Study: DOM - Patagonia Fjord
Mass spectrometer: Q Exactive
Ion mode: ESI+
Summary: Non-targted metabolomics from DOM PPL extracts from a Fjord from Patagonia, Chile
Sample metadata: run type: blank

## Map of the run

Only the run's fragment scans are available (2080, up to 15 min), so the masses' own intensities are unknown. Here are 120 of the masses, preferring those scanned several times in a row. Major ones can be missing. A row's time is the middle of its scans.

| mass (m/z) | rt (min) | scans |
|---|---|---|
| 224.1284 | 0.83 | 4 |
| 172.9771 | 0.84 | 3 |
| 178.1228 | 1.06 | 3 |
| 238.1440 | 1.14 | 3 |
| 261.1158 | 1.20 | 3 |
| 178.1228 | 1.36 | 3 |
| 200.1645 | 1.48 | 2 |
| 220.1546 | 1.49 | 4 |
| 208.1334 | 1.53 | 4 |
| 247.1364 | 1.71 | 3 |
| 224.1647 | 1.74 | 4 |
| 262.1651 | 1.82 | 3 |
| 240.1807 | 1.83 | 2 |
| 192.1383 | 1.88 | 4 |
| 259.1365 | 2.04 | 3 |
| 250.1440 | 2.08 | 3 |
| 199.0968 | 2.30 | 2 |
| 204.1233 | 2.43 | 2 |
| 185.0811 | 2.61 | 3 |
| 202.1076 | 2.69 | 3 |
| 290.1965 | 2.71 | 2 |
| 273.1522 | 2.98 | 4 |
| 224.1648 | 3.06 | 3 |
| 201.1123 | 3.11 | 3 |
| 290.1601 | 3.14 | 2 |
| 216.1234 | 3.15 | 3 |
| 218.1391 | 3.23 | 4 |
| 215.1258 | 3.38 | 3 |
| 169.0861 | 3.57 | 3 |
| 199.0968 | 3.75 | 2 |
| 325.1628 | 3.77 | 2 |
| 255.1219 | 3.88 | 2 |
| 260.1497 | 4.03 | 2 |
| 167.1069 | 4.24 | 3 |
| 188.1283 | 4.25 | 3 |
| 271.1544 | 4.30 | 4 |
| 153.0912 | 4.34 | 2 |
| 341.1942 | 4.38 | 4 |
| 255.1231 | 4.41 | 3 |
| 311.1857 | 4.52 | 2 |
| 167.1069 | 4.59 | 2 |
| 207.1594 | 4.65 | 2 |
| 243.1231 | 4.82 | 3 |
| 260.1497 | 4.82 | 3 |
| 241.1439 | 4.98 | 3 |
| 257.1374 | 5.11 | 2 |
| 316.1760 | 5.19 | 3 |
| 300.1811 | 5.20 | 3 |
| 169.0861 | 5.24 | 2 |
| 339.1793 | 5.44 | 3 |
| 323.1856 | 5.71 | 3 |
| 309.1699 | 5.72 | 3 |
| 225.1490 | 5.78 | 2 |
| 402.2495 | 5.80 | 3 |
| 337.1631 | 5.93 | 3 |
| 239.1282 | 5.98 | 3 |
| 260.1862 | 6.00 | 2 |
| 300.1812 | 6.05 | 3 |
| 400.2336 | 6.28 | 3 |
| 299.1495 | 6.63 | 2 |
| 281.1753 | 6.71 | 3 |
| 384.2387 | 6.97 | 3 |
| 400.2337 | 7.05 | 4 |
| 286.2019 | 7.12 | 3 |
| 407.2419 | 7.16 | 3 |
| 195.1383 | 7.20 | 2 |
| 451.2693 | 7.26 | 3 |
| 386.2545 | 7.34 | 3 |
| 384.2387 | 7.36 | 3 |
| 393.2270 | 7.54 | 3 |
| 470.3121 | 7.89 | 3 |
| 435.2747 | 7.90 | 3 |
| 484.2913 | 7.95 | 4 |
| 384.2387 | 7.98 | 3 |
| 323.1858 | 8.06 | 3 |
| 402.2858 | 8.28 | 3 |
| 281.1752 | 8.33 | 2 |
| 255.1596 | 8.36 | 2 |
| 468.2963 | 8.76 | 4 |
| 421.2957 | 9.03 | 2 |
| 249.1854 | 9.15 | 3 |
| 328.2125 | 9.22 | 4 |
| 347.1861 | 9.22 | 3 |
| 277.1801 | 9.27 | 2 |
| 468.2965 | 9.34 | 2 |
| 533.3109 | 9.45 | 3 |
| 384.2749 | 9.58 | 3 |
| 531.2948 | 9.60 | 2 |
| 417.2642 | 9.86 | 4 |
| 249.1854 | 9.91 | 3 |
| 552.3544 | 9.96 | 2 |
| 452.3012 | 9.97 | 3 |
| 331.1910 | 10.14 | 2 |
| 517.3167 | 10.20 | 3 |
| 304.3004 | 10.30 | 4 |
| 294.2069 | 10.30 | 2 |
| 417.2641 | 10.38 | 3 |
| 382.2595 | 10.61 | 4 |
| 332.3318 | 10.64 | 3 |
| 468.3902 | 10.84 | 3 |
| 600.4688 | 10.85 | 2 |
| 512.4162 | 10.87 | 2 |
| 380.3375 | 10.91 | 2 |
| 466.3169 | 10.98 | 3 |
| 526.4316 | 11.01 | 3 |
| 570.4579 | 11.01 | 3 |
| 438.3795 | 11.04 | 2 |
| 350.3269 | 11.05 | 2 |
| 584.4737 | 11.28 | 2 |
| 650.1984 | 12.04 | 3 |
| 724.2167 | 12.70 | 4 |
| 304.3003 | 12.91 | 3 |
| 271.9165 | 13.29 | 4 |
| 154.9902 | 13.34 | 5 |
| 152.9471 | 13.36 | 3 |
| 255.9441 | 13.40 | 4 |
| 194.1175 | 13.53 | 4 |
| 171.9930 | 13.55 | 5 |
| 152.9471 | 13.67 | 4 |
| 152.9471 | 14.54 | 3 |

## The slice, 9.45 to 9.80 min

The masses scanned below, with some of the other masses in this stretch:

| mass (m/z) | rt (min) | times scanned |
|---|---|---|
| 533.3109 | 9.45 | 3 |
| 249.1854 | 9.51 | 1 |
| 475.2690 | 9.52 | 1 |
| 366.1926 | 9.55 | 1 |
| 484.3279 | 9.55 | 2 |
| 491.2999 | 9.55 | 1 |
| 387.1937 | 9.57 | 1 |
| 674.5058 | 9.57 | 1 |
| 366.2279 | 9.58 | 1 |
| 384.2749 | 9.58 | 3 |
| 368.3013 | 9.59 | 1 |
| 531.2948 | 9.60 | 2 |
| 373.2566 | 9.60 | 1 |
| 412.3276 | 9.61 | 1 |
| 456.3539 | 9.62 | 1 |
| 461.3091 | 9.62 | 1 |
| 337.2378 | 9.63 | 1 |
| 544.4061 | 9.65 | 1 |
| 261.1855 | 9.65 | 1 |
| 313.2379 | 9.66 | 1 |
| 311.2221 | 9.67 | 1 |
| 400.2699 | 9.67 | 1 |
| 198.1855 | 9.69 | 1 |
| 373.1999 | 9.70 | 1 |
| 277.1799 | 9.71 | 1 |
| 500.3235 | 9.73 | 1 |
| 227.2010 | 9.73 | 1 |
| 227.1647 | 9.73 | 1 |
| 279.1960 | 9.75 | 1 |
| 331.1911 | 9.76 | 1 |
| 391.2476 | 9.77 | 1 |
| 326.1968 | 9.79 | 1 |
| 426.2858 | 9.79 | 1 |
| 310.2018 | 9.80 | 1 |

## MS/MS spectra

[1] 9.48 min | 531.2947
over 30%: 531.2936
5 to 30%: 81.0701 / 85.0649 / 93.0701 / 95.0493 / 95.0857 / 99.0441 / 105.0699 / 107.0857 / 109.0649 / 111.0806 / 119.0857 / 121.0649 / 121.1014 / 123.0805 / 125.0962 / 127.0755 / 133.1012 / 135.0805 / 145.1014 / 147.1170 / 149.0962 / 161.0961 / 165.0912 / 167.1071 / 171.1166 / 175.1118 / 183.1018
Level 4: C30H43O8+.
Peak formulas, by exact mass:
81.0701 C6H9+
85.0649 C5H9O+
93.0701 C7H9+
95.0493 C6H7O+
95.0857 C7H11+
99.0441 C5H7O2+
105.0699 C8H9+
107.0857 C8H11+
109.0649 C7H9O+
111.0806 C7H11O+
119.0857 C9H11+
121.0649 C8H9O+
147.1170 C11H15+
161.0961 C11H13O+
167.1071 C10H15O2+
171.1166 C13H15+
175.1118 C12H15O+
183.1018 C10H15O3+
531.2936 C30H43O8+ (precursor)

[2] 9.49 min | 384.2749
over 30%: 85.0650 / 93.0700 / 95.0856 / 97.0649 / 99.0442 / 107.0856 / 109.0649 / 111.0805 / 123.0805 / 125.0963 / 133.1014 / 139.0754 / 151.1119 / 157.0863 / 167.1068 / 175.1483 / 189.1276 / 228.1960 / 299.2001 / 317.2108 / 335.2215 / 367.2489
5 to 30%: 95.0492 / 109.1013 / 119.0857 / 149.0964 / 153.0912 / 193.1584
Composition C21H38NO5+; not identified further. (p = 1.00).
Peak formulas, by exact mass:
85.0650 C5H9O+
93.0700 C7H9+
95.0492 C6H7O+
95.0856 C7H11+
97.0649 C6H9O+
99.0442 C5H7O2+
107.0856 C8H11+
109.0649 C7H9O+
109.1013 C8H13+
111.0805 C7H11O+
119.0857 C9H11+
139.0754 C8H11O2+
151.1119 C10H15O+
153.0912 C9H13O2+
157.0863 C8H13O3+
167.1068 C10H15O2+
175.1483 C13H19+
189.1276 C13H17O+
193.1584 C13H21O+
228.1960 C13H26NO2+
299.2001 C20H27O2+
317.2108 C20H29O3+
335.2215 C20H31O4+
367.2489 C21H35O5+ (loss of NH3)

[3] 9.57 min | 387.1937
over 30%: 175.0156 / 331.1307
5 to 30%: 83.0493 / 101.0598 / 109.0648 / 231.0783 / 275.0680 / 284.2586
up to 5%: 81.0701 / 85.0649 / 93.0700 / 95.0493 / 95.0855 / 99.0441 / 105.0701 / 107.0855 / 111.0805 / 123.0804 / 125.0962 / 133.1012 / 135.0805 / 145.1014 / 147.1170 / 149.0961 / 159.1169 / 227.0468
Mass differences fit C4H8 to 331.1307. Small ions: 109.0648 C7H9O+, 101.0598 C5H9O2+, 83.0493 C5H7O+. Tentative formulas, best first: C19H32O6P+ 0.29.

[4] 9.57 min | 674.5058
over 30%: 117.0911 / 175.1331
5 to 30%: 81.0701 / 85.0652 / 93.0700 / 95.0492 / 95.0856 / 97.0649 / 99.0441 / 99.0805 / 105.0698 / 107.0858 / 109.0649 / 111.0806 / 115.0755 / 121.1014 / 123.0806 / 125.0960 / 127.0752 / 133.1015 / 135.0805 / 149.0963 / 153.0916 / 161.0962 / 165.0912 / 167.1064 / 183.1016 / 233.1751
Tentatively PPG (11), CC(O)COC(C)COC(C)COC(C)COC(C)COC(C)COC(C)COC(C)COC(C)COC(C)COC(C)CO (C33H68O12, [M+NH4]+). (p = 0.66).
Ranked candidates for C33H68O12 [M+NH4]+:
0.66 PPG (11), CC(O)COC(C)COC(C)COC(C)COC(C)COC(C)COC(C)COC(C)COC(C)COC(C)COC(C)CO
0.34 not listed
Peak formulas, by exact mass:
81.0701 C6H9+
85.0652 C5H9O+
93.0700 C7H9+
95.0492 C6H7O+
95.0856 C7H11+
97.0649 C6H9O+
99.0441 C5H7O2+
99.0805 C6H11O+
105.0698 C8H9+
107.0858 C8H11+
109.0649 C7H9O+
111.0806 C7H11O+
115.0755 C6H11O2+
117.0911 C6H13O2+
153.0916 C9H13O2+
161.0962 C11H13O+
167.1064 C10H15O2+
175.1331 C9H19O3+
183.1016 C10H15O3+
233.1751 C12H25O4+

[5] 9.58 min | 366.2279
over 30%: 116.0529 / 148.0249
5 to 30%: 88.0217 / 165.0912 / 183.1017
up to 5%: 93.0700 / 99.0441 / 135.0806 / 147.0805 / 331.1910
Ion formula probably C20H32NO5+. This ion alone may not settle the call. (p = 0.69).
Peak formulas, by exact mass:
99.0441 C5H7O2+
148.0249 C4H6NO5+
183.1017 C10H15O3+
331.1910 C20H27O4+ (loss of H2O + NH3)

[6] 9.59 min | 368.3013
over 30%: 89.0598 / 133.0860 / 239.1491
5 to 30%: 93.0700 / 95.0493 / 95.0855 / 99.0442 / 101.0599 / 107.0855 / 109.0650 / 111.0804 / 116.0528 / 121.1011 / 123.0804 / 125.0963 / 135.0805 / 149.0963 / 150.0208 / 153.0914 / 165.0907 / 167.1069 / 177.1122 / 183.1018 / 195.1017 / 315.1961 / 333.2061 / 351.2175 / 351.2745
Ion C18H42NO6+, likely [M+NH4]+ of C18H38O6; structure open. (p = 0.93). Class: Organooxygen compounds.
Ranked candidates for C18H38O6 [M+NH4]+:
0.37 3,6,9,12,15-Pentaoxatricosan-1-ol, CCCCCCCCOCCOCCOCCOCCOCCO
0.03 CCC(C)CCCCOCCOCCOCCOCCOCCO
0.60 not listed
Peak formulas, by exact mass:
89.0598 C4H9O2+
93.0700 C7H9+
95.0493 C6H7O+
95.0855 C7H11+
99.0442 C5H7O2+
101.0599 C5H9O2+
107.0855 C8H11+
109.0650 C7H9O+
111.0804 C7H11O+
153.0914 C9H13O2+
167.1069 C10H15O2+
177.1122 C8H17O4+
183.1018 C10H15O3+
239.1491 C10H23O6+
351.2745 C18H39O6+ (loss of NH3)

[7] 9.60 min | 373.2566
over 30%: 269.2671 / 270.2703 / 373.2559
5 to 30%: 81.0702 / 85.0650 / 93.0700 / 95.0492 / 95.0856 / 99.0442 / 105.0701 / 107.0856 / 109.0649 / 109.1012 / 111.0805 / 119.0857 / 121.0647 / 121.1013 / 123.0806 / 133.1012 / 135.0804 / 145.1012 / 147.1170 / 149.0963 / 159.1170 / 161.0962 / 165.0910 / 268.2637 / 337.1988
Elutes with scan 6, and together they fit one molecule, C18H38O6, as [M+NH4]+ there and [M+Na]+ here. The ion is then C18H38NaO6+.
Peak formulas, by exact mass:
81.0702 C6H9+
85.0650 C5H9O+
93.0700 C7H9+
95.0492 C6H7O+
95.0856 C7H11+
99.0442 C5H7O2+
105.0701 C8H9+
107.0856 C8H11+
109.0649 C7H9O+
109.1012 C8H13+
111.0805 C7H11O+
119.0857 C9H11+
121.0647 C8H9O+
147.1170 C11H15+
159.1170 C12H15+
161.0962 C11H13O+
373.2559 C18H38NaO6+ (precursor)

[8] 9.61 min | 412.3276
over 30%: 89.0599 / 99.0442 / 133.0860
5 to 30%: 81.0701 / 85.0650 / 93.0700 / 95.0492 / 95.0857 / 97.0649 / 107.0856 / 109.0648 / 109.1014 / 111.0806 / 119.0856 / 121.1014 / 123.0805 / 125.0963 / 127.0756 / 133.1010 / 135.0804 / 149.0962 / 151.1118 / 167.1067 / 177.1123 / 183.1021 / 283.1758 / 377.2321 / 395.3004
Ion C20H46NO7+, likely [M+NH4]+ of C20H42O7; structure open. (p = 0.96). Class: Organooxygen compounds.
Ranked candidates for C20H42O7 [M+NH4]+:
0.43 CCCCCCCCOCCOCCOCCOCCOCCOCCO
0.57 not listed
Peak formulas, by exact mass:
81.0701 C6H9+
85.0650 C5H9O+
89.0599 C4H9O2+
93.0700 C7H9+
95.0492 C6H7O+
95.0857 C7H11+
97.0649 C6H9O+
99.0442 C5H7O2+
107.0856 C8H11+
109.0648 C7H9O+
109.1014 C8H13+
111.0806 C7H11O+
119.0856 C9H11+
151.1118 C10H15O+
167.1067 C10H15O2+
177.1123 C8H17O4+
183.1021 C10H15O3+
283.1758 C12H27O7+
395.3004 C20H43O7+ (loss of NH3)

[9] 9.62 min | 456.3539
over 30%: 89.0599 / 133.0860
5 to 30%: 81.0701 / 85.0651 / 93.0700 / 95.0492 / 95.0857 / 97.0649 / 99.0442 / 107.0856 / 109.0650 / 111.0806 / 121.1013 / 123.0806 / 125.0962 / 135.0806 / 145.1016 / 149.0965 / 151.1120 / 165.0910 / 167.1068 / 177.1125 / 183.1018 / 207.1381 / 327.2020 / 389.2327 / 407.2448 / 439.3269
Ion C22H50NO8+, likely [M+NH4]+ of C22H46O8; structure open. (p = 0.92).
Ranked candidates for C22H46O8 [M+NH4]+:
0.28 CCCCCCCCOCCOCCOCCOCCOCCOCCOCCO
0.03 CCCCC(CC)COCCOCCOCCOCCOCCOCCOCCO
0.69 not listed
Peak formulas, by exact mass:
81.0701 C6H9+
85.0651 C5H9O+
89.0599 C4H9O2+
93.0700 C7H9+
95.0492 C6H7O+
95.0857 C7H11+
97.0649 C6H9O+
99.0442 C5H7O2+
107.0856 C8H11+
109.0650 C7H9O+
111.0806 C7H11O+
151.1120 C10H15O+
167.1068 C10H15O2+
177.1125 C8H17O4+
183.1018 C10H15O3+
207.1381 C13H19O2+
327.2020 C14H31O8+
439.3269 C22H47O8+ (loss of NH3)

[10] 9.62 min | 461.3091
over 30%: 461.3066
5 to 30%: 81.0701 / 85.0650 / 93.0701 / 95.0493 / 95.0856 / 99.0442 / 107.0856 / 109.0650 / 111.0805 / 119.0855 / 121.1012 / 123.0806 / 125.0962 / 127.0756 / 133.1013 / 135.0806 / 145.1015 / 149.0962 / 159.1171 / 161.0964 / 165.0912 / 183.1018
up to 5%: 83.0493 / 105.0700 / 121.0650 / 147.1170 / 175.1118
Appears at about the same time as scan 9, and together they fit one molecule, C22H46O8, as [M+NH4]+ there and [M+Na]+ here. So this ion is probably C22H46NaO8+.
Peak formulas, by exact mass:
81.0701 C6H9+
83.0493 C5H7O+
85.0650 C5H9O+
93.0701 C7H9+
95.0493 C6H7O+
95.0856 C7H11+
99.0442 C5H7O2+
105.0700 C8H9+
107.0856 C8H11+
109.0650 C7H9O+
111.0805 C7H11O+
119.0855 C9H11+
121.0650 C8H9O+
147.1170 C11H15+
159.1171 C12H15+
161.0964 C11H13O+
175.1118 C12H15O+
183.1018 C10H15O3+
461.3066 C22H46NaO8+ (precursor)

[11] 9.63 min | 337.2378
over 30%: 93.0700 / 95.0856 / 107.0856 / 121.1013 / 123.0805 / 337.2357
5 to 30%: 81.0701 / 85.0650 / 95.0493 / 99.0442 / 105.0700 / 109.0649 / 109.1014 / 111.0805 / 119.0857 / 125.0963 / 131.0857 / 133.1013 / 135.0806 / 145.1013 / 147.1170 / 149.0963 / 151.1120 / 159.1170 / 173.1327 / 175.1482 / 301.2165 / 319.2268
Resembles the [M+H-2H2O]+ spectrum of FA 18:2;O3 (m/z 293.2111); the precursor differs by +C2H4O. That gives C20H33O4+. The formula is firmer than the structure.
Peak formulas, by exact mass:
81.0701 C6H9+
93.0700 C7H9+
95.0493 C6H7O+
95.0856 C7H11+
99.0442 C5H7O2+
105.0700 C8H9+
107.0856 C8H11+
109.0649 C7H9O+
109.1014 C8H13+
111.0805 C7H11O+
119.0857 C9H11+
131.0857 C10H11+
147.1170 C11H15+
151.1120 C10H15O+
159.1170 C12H15+
173.1327 C13H17+
301.2165 C20H29O2+ (loss of 2 H2O)
319.2268 C20H31O3+ (loss of H2O)
337.2357 C20H33O4+ (precursor)

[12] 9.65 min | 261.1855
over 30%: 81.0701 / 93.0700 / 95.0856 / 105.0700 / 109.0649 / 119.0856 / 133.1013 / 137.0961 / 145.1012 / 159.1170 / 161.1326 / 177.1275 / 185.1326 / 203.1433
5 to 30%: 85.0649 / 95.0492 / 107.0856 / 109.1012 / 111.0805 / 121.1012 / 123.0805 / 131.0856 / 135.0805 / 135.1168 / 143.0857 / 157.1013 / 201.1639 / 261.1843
Composition C17H25O2+; not identified further. (p = 1.00).
Peak formulas, by exact mass:
81.0701 C6H9+
85.0649 C5H9O+
93.0700 C7H9+
95.0492 C6H7O+
95.0856 C7H11+
105.0700 C8H9+
107.0856 C8H11+
109.0649 C7H9O+
109.1012 C8H13+
111.0805 C7H11O+
119.0856 C9H11+
131.0856 C10H11+
135.1168 C10H15+
137.0961 C9H13O+
143.0857 C11H11+
157.1013 C12H13+
159.1170 C12H15+
161.1326 C12H17+
177.1275 C12H17O+ (loss of C5H8O)
185.1326 C14H17+ (loss of C3H8O2)
201.1639 C15H21+ (loss of C2H4O2)
203.1433 C14H19O+ (loss of C3H6O)
261.1843 C17H25O2+ (precursor)

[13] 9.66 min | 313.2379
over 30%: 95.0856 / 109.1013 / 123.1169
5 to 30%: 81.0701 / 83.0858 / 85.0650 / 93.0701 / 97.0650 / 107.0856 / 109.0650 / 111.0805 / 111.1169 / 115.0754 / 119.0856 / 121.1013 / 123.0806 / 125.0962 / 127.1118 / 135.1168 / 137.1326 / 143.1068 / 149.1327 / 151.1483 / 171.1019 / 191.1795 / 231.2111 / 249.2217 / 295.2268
Composition C18H33O4+; not identified further. (p = 1.00).
Peak formulas, by exact mass:
81.0701 C6H9+
83.0858 C6H11+
85.0650 C5H9O+
93.0701 C7H9+
95.0856 C7H11+
97.0650 C6H9O+
107.0856 C8H11+
109.0650 C7H9O+
109.1013 C8H13+
111.0805 C7H11O+
111.1169 C8H15+
115.0754 C6H11O2+
119.0856 C9H11+
123.1169 C9H15+
127.1118 C8H15O+
135.1168 C10H15+
137.1326 C10H17+
143.1068 C8H15O2+
149.1327 C11H17+
151.1483 C11H19+
171.1019 C9H15O3+
191.1795 C14H23+
231.2111 C17H27+
249.2217 C17H29O+ (loss of CH2O2 + H2O)
295.2268 C18H31O3+ (loss of H2O)

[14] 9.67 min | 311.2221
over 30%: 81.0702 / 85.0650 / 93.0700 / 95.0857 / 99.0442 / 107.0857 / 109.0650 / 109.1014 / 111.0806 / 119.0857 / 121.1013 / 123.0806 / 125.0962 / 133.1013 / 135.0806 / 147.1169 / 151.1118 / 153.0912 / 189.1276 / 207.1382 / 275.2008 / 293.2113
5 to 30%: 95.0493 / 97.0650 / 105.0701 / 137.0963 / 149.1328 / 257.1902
Composition C18H31O4+; not identified further. (p = 0.99).
Peak formulas, by exact mass:
81.0702 C6H9+
85.0650 C5H9O+
93.0700 C7H9+
95.0493 C6H7O+
95.0857 C7H11+
97.0650 C6H9O+
99.0442 C5H7O2+
105.0701 C8H9+
107.0857 C8H11+
109.0650 C7H9O+
109.1014 C8H13+
111.0806 C7H11O+
119.0857 C9H11+
137.0963 C9H13O+
147.1169 C11H15+
149.1328 C11H17+
151.1118 C10H15O+
153.0912 C9H13O2+
207.1382 C13H19O2+
257.1902 C18H25O+ (loss of 3 H2O)
275.2008 C18H27O2+ (loss of 2 H2O)
293.2113 C18H29O3+ (loss of H2O)

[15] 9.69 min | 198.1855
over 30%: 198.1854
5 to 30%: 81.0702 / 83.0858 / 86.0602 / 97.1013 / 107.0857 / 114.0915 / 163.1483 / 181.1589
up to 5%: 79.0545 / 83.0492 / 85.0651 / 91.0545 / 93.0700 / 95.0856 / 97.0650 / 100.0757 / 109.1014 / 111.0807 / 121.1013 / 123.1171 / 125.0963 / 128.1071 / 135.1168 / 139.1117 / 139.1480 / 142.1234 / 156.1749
Composition C12H24NO+; not identified further. (p = 1.00).
Peak formulas, by exact mass:
79.0545 C6H7+
81.0702 C6H9+
83.0492 C5H7O+
83.0858 C6H11+
85.0651 C5H9O+
86.0602 C4H8NO+
91.0545 C7H7+
93.0700 C7H9+
95.0856 C7H11+
97.0650 C6H9O+
97.1013 C7H13+
100.0757 C5H10NO+ (loss of C7H14)
107.0857 C8H11+
109.1014 C8H13+ (loss of C4H11NO)
111.0807 C7H11O+ (loss of C5H13N)
114.0915 C6H12NO+ (loss of C6H12)
123.1171 C9H15+ (loss of C3H9NO)
128.1071 C7H14NO+ (loss of C5H10)
135.1168 C10H15+
139.1117 C9H15O+ (loss of C3H9N)
139.1480 C10H19+ (loss of C2H5NO)
142.1234 C8H16NO+ (loss of C4H8)
156.1749 C10H22N+ (loss of C2H2O)
163.1483 C12H19+ (loss of H2O + NH3)
181.1589 C12H21O+ (loss of NH3)
198.1854 C12H24NO+ (precursor)

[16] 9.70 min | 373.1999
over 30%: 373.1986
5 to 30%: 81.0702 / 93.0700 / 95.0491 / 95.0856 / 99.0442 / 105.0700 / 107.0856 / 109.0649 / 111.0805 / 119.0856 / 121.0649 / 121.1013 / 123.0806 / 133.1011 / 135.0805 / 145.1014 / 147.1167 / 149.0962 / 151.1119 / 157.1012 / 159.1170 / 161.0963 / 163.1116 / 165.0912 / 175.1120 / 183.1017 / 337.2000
Composition C20H30NaO5+; not identified further. This ion alone may not settle the call. (p = 0.93).
Peak formulas, by exact mass:
81.0702 C6H9+
93.0700 C7H9+
95.0491 C6H7O+
95.0856 C7H11+
99.0442 C5H7O2+
105.0700 C8H9+
107.0856 C8H11+
109.0649 C7H9O+
111.0805 C7H11O+
119.0856 C9H11+
121.0649 C8H9O+
147.1167 C11H15+
151.1119 C10H15O+
157.1012 C12H13+
159.1170 C12H15+
161.0963 C11H13O+
163.1116 C11H15O+
175.1120 C12H15O+
183.1017 C10H15O3+
373.1986 C20H30NaO5+ (precursor)

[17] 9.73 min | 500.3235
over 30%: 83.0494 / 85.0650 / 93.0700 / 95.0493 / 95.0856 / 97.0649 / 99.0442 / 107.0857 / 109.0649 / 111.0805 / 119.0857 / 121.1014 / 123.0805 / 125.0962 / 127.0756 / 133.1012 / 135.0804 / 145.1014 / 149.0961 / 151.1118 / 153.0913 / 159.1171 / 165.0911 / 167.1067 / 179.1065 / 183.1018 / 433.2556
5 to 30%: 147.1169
Ion C26H46NO8+, likely [M+NH4]+ of C26H42O8; structure open. (p = 0.87).
Peak formulas, by exact mass:
83.0494 C5H7O+
85.0650 C5H9O+
93.0700 C7H9+
95.0493 C6H7O+
95.0856 C7H11+
97.0649 C6H9O+
99.0442 C5H7O2+
107.0857 C8H11+
109.0649 C7H9O+
111.0805 C7H11O+
119.0857 C9H11+
147.1169 C11H15+
151.1118 C10H15O+
153.0913 C9H13O2+
159.1171 C12H15+
167.1067 C10H15O2+
179.1065 C11H15O2+
183.1018 C10H15O3+

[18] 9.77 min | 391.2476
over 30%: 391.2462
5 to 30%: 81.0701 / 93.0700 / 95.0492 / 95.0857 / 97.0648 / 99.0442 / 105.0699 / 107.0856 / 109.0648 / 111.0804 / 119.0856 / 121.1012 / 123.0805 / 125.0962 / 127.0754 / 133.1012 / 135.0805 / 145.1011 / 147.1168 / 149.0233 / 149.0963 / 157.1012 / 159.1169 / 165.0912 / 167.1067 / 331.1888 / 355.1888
Ion formula probably C23H35O5+. (p = 0.85).
Peak formulas, by exact mass:
81.0701 C6H9+
93.0700 C7H9+
95.0492 C6H7O+
95.0857 C7H11+
97.0648 C6H9O+
99.0442 C5H7O2+
105.0699 C8H9+
107.0856 C8H11+
109.0648 C7H9O+
111.0804 C7H11O+
119.0856 C9H11+
147.1168 C11H15+
149.0233 C8H5O3+
157.1012 C12H13+
159.1169 C12H15+
167.1067 C10H15O2+
391.2462 C23H35O5+ (precursor)

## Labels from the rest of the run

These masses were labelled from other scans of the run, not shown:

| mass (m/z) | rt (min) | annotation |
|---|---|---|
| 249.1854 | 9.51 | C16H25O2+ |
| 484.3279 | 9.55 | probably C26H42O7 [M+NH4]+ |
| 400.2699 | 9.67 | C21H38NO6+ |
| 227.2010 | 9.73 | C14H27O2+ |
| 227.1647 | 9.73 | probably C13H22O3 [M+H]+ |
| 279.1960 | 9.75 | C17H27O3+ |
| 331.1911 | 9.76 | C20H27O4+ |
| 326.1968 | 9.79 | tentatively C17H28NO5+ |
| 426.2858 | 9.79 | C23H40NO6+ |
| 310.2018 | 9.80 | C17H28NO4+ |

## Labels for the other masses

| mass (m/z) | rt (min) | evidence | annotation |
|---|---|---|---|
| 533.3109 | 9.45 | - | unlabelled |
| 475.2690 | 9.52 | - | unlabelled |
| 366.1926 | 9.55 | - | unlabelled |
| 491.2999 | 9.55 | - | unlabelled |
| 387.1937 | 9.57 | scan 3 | unlabelled |
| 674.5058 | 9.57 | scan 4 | tentatively PPG (11), C33H68O12 [M+NH4]+, usually a lab contaminant |
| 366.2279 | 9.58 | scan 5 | tentatively C20H32NO5+ |
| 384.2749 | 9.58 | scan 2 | C21H38NO5+ |
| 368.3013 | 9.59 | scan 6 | probably C18H38O6 [M+NH4]+ |
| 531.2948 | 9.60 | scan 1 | C30H43O8+ |
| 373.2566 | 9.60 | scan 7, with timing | probably [M+Na]+ of the molecule that gives 368.3013 (C18H38O6) |
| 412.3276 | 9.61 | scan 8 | probably C20H42O7 [M+NH4]+ |
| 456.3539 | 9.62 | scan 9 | probably C22H46O8 [M+NH4]+ |
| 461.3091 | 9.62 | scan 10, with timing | probably [M+Na]+ of the molecule that gives 456.3539 (C22H46O8) |
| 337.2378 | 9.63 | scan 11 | C20H33O4+ |
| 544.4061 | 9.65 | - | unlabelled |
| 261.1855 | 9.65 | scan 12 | C17H25O2+ |
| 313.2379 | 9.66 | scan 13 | C18H33O4+ |
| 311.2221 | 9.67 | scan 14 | C18H31O4+ |
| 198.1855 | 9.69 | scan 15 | C12H24NO+ |
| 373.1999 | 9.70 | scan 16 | probably C20H30NaO5+ |
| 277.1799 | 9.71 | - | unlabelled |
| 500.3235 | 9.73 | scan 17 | probably C26H42O8 [M+NH4]+ |
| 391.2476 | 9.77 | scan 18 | tentatively C23H35O5+ |

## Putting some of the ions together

- At 9.59 min, 2 masses probably come from one molecule, C18H38O6: 368.3013 [M+NH4]+ and 373.2566 [M+Na]+.
- At 9.62 min, 2 masses probably come from one molecule, C22H46O8: 456.3539 [M+NH4]+ and 461.3091 [M+Na]+.